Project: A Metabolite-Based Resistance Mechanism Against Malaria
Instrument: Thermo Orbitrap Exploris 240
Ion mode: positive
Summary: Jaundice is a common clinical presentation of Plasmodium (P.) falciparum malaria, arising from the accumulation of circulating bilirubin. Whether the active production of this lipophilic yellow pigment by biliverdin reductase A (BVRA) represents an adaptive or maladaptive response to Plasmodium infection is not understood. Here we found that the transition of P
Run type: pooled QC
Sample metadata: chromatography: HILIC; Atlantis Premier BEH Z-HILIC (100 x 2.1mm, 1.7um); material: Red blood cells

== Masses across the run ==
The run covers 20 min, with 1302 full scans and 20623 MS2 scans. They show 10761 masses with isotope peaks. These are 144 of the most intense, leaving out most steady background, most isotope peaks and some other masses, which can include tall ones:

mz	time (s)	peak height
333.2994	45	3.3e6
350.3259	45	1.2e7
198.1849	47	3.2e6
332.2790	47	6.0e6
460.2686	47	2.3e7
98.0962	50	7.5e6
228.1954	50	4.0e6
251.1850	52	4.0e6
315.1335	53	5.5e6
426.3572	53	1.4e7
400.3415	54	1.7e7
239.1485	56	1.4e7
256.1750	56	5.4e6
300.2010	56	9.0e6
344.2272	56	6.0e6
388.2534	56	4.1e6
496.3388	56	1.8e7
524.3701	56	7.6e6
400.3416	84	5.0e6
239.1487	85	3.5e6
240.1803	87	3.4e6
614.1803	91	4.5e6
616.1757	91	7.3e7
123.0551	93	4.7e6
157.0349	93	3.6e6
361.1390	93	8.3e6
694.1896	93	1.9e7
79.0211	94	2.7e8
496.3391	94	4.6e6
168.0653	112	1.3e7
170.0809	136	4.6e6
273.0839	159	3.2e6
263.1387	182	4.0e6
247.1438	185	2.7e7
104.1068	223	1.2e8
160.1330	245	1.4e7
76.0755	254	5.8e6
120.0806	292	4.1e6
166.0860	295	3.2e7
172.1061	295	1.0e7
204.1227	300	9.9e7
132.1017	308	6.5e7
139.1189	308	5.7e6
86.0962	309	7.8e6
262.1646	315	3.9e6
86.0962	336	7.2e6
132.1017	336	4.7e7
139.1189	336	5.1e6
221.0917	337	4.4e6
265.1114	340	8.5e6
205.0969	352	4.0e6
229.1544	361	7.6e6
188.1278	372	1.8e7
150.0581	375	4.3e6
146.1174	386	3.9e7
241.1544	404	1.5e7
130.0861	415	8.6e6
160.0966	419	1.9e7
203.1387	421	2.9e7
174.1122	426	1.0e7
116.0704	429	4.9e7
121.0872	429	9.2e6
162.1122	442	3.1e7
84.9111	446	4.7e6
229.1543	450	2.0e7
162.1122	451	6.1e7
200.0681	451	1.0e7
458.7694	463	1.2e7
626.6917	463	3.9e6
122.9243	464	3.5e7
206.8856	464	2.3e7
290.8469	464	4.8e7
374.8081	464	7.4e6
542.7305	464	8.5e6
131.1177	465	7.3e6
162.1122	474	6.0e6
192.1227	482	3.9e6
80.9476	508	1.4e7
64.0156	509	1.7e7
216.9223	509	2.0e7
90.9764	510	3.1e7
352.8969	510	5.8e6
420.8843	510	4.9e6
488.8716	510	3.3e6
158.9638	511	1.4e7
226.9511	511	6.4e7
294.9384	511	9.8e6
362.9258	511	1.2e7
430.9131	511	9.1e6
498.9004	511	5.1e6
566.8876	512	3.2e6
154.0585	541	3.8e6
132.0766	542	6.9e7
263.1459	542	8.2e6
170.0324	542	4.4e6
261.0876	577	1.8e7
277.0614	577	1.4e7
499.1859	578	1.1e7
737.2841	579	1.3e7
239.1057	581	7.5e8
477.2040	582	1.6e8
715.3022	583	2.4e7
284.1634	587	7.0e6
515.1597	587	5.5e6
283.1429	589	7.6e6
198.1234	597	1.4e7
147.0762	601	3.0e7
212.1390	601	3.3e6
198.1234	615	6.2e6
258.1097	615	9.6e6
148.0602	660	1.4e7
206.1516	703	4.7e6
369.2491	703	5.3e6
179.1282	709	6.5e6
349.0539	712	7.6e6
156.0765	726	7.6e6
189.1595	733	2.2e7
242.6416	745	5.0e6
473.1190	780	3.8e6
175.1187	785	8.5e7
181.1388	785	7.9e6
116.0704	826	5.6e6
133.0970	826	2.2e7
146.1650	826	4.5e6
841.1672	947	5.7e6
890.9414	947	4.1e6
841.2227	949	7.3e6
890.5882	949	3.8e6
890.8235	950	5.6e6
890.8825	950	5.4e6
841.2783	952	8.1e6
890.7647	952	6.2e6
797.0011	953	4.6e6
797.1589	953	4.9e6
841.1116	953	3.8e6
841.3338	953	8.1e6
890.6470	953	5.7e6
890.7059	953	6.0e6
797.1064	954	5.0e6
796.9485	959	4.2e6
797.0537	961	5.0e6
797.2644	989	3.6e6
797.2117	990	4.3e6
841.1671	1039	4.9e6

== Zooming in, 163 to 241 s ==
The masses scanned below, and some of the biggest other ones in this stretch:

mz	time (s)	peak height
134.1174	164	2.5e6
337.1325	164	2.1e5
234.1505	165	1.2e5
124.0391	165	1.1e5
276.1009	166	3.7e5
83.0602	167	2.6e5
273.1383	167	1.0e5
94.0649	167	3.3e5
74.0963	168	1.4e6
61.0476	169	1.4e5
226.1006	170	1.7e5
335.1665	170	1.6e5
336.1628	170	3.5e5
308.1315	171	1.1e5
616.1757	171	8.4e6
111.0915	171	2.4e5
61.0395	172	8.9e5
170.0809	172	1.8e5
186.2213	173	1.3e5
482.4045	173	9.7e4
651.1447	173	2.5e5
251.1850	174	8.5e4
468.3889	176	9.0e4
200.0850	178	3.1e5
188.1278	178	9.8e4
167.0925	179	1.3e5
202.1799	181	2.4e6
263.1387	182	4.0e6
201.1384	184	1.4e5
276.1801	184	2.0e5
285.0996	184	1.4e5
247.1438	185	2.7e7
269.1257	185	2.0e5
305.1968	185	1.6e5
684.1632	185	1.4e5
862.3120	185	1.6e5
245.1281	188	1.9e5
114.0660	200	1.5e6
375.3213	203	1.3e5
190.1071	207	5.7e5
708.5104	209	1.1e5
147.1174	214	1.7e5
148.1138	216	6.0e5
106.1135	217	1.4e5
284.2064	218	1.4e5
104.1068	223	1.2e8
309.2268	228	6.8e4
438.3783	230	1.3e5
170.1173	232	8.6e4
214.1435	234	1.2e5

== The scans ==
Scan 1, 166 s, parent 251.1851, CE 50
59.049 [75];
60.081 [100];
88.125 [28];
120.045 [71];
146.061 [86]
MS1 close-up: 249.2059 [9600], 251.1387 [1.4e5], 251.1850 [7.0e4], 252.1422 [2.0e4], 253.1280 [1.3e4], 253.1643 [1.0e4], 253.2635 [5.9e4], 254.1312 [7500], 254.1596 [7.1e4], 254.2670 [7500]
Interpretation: Ion formula C12H27O5+; adduct and structure open. This scan alone may not settle the call. Some main peaks are unassigned, so the spectrum may be mixed. The spectrum may be mixed.

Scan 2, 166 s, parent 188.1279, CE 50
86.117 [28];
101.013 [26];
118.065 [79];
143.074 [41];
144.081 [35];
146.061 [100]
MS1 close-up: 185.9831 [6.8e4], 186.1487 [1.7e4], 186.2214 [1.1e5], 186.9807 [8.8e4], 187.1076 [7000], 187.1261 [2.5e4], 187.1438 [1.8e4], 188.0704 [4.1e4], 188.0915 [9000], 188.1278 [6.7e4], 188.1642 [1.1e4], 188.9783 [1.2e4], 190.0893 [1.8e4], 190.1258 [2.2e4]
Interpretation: Ion formula C9H18NO3+; adduct and structure open. This scan alone may not settle the call. Some main peaks are unassigned, so the spectrum may be mixed.

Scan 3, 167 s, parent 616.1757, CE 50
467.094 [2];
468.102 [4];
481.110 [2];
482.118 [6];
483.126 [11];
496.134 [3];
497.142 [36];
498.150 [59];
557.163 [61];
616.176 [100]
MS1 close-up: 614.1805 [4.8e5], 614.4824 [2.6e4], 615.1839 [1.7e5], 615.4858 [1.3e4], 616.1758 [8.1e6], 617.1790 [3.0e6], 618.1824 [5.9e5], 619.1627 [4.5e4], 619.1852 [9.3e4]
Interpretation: Formula candidates: C24H36NNaO14P+, score 0.31. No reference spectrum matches.

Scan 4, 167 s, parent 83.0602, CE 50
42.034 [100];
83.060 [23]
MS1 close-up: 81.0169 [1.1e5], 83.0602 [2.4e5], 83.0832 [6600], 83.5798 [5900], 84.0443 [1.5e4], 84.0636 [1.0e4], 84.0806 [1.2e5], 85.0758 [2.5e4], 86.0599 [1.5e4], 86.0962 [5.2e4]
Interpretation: Ion formula C4H7N2+; adduct and structure open. (p = 0.99).
Annotated peaks: 42.034 C2H4N+; 83.060 C4H7N2+ precursor

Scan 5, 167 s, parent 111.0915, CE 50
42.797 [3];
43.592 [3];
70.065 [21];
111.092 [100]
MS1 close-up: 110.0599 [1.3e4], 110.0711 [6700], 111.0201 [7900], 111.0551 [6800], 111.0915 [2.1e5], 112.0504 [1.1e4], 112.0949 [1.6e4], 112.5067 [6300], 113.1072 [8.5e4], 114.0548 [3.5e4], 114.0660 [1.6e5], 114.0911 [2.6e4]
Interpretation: Ion formula C6H11N2+; adduct and structure open. This scan alone may not settle the call. (p = 0.97).
Annotated peaks: 70.065 C4H8N+; 111.092 C6H11N2+ precursor

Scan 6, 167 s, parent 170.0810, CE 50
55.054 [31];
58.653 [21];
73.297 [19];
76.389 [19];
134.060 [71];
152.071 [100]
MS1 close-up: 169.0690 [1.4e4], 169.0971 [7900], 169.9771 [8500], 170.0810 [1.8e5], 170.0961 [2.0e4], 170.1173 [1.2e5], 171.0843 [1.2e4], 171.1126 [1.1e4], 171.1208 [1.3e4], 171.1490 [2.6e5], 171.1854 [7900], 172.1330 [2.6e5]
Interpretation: Ion C8H12NO3+, likely [M+H]+ of C8H11NO3; structure open. (p = 0.84).
Possible structures for C8H11NO3 [M+H]+ (probability): 0.37 pyridoxine, Cc1ncc(CO)c(CO)c1O; 0.63 none of these
Annotated peaks: 55.054 C4H7+; 134.060 C8H8NO+; 152.071 C8H10NO2+

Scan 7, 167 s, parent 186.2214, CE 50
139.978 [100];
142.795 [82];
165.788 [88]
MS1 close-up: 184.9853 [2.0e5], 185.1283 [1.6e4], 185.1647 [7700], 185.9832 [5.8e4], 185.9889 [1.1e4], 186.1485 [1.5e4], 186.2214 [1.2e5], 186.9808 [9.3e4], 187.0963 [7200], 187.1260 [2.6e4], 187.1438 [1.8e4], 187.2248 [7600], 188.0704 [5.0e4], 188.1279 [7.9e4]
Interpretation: Ion formula C12H28N+; adduct and structure open. This scan alone may not settle the call. Some main peaks are unassigned, so the spectrum may be mixed.

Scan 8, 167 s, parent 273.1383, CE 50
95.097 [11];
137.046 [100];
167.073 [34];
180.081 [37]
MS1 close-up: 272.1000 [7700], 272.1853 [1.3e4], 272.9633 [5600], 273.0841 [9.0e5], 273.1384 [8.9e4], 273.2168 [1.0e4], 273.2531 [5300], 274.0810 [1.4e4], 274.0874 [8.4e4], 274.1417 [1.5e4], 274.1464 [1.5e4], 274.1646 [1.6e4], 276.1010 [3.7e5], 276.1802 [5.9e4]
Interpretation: Tentative composition C19H17N2+. This scan alone may not settle the call. Some main peaks are unassigned, so the spectrum may be mixed. The spectrum may be mixed.

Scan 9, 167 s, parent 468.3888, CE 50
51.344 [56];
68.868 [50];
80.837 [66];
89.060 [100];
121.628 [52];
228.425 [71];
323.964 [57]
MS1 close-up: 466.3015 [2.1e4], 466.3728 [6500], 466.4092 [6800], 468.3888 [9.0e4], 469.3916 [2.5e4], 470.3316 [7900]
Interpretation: Tentative composition C24H54NO7+. This scan alone may not settle the call. Some main peaks are unassigned, so the spectrum may be mixed.

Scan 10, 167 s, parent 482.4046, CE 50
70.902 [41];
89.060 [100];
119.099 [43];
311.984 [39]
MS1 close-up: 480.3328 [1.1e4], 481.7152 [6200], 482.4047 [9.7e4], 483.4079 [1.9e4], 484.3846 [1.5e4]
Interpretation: Tentative composition C25H56NO7+. This scan alone may not settle the call. Some main peaks are unassigned, so the spectrum may be mixed.

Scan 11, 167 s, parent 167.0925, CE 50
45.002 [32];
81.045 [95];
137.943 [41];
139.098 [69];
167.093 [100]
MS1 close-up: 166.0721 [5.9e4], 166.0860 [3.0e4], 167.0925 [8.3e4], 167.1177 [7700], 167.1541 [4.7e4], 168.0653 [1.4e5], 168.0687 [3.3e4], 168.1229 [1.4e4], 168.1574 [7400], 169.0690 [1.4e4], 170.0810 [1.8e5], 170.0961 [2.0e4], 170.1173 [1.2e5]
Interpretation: Ion C7H11N4O+, likely [M+H]+ of C7H10N4O; structure open. (p = 0.81).
Possible structures for C7H10N4O [M+H]+ (probability): 0.37 4-amino-5-formamidomethyl-2-methylpyrimidine, Cc1ncc(CNC=O)c(N)n1; 0.06 N-(2-amino-4,6-dimethylpyrimidin-5-yl)formamide, Cc1nc(N)nc(C)c1NC=O; 0.03 Cc1cnc(CNC=O)nc1N (in silico); 0.54 none of these
Annotated peaks: 81.045 C4H5N2+; 139.098 C6H11N4+; 167.093 C7H11N4O+ precursor

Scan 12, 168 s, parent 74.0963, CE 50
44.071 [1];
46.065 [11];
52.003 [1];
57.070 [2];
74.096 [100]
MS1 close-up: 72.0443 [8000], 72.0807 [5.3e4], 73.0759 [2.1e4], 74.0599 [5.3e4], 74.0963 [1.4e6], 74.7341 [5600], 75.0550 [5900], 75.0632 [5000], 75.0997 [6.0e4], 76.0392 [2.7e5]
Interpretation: Ion formula C4H12N+; adduct and structure open. (p = 1.00). Likely class: Organonitrogen compounds. May be an in-source fragment.
Annotated peaks: 46.065 C2H8N+; 57.070 C4H9+; 74.096 C4H12N+ precursor

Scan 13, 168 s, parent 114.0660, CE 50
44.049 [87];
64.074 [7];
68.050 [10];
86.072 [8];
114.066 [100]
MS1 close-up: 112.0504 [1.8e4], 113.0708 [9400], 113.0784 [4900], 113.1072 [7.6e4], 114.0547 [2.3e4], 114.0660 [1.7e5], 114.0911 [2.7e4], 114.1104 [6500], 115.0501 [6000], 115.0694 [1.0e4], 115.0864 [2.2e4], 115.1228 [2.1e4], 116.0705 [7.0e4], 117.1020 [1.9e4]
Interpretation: Likely Creatinine, CN1CC(=O)NC1=N (C4H7N3O, [M+H]+). (p = 0.85).
Possible structures for C4H7N3O [M+H]+ (probability): 0.85 Creatinine, CN1CC(=O)NC1=N; 0.15 none of these
Annotated peaks: 44.049 C2H6N+; 86.072 C3H8N3+; 114.066 C4H8N3O+ precursor

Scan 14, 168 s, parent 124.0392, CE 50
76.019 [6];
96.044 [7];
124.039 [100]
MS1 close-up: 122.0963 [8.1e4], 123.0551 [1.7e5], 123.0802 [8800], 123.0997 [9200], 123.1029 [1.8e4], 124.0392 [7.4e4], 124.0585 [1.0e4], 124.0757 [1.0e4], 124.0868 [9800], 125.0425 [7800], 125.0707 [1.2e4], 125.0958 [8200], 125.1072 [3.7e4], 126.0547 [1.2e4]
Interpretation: Ion C6H6NO2+, likely [M+H]+ of C6H5NO2; structure open. (p = 0.81). Likely class: Pyridines and derivatives. This scan alone may not settle the call.
Possible structures for C6H5NO2 [M+H]+ (probability): 0.44 nicotinic acid, O=C(O)c1cccnc1; 0.11 Isonicotinic acid, O=C(O)c1ccncc1; 0.45 none of these
Annotated peaks: 96.044 C5H6NO+; 124.039 C6H6NO2+ precursor

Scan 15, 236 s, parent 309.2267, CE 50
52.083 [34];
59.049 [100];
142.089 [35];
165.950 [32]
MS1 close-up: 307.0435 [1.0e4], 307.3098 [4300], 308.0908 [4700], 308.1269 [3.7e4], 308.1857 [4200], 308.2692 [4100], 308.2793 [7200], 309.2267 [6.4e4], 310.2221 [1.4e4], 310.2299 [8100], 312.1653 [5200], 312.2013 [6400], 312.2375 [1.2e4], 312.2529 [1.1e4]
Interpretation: Tentative composition C15H33O6+. Some main peaks are unassigned, so the spectrum may be mixed.

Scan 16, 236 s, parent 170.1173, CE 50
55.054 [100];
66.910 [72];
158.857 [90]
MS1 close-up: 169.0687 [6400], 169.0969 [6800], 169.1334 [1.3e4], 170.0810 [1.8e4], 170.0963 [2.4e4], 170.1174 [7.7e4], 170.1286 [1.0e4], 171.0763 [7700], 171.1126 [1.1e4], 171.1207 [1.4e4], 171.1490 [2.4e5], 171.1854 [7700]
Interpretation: Ion formula C9H16NO2+; adduct and structure open.

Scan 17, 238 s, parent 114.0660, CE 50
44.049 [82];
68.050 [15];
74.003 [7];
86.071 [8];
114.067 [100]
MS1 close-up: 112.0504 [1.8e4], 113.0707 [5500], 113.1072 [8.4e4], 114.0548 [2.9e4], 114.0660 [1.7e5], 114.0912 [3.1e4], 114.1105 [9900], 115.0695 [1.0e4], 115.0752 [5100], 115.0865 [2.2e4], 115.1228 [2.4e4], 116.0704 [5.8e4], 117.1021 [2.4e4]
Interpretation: Likely Creatinine, CN1CC(=O)NC1=N (C4H7N3O, [M+H]+). (p = 0.85).
Possible structures for C4H7N3O [M+H]+ (probability): 0.85 Creatinine, CN1CC(=O)NC1=N; 0.15 none of these
Annotated peaks: 44.049 C2H6N+; 86.071 C3H8N3+; 114.067 C4H8N3O+ precursor

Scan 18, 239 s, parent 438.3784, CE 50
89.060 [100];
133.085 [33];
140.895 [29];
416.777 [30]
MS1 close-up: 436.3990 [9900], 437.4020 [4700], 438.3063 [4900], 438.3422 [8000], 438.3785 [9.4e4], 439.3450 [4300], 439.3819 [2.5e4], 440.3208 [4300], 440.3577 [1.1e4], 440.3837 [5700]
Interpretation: Tentative composition C23H52NO6+. (p = 0.56)

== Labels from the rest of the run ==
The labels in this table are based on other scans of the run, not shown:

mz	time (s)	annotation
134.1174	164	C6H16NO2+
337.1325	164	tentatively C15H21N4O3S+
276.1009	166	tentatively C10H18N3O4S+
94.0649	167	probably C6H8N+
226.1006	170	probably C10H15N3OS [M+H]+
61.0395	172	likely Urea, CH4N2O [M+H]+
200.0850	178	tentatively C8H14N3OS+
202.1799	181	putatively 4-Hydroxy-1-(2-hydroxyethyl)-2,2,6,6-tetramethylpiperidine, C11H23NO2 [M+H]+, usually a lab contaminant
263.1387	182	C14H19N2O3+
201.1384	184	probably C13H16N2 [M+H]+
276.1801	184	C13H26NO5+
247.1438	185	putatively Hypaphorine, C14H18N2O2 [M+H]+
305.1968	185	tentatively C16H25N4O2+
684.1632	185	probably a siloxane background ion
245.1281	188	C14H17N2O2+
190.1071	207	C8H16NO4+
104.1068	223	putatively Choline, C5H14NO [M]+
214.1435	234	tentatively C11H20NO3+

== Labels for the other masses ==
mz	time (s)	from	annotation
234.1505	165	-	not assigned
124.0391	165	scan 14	probably C6H5NO2 [M+H]+
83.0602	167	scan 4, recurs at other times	C4H7N2+ (perhaps background, or a peak's tail)
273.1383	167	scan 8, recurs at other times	tentatively C19H17N2+ (the spectrum may be mixed) (perhaps background, or a peak's tail)
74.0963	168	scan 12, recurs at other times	C4H12N+ (perhaps background, or a peak's tail)
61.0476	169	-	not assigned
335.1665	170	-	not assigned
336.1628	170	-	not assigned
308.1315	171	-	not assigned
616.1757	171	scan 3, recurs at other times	not assigned (perhaps background, or a peak's tail)
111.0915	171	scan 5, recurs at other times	probably C6H11N2+ (perhaps background, or a peak's tail)
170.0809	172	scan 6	probably C8H11NO3 [M+H]+
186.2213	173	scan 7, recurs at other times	probably C12H28N+ (the spectrum may be mixed) (perhaps background, or a peak's tail)
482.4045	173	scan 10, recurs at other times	tentatively C25H56NO7+ (the spectrum may be mixed) (perhaps background, or a peak's tail)
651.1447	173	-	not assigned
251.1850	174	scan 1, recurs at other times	probably C12H27O5+ (the spectrum may be mixed) (perhaps background, or a peak's tail)
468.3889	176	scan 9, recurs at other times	tentatively C24H54NO7+ (the spectrum may be mixed) (perhaps background, or a peak's tail)
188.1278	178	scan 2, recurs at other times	probably C9H18NO3+ (the spectrum may be mixed) (perhaps background, or a peak's tail)
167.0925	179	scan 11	probably C7H10N4O [M+H]+
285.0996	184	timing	probably [M+K]+ of the molecule that gives 247.1438 (putatively Hypaphorine)
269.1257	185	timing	probably [M+Na]+ of the molecule that gives 247.1438 (putatively Hypaphorine)
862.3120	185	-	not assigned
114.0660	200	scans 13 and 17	likely Creatinine, C4H7N3O [M+H]+
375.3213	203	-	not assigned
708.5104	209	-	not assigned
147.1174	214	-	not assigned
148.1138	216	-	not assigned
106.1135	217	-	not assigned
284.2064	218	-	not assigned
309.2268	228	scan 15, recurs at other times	tentatively C15H33O6+ (the spectrum may be mixed) (perhaps background, or a peak's tail)
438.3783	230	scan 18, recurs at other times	tentatively C23H52NO6+ (perhaps background, or a peak's tail)
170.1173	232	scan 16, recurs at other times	probably C9H16NO2+ (perhaps background, or a peak's tail)

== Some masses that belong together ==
- At 185 s, 3 masses probably come from one molecule, putatively Hypaphorine (C14H18N2O2): 247.1438 [M+H]+, 269.1257 [M+Na]+ and 285.0996 [M+K]+.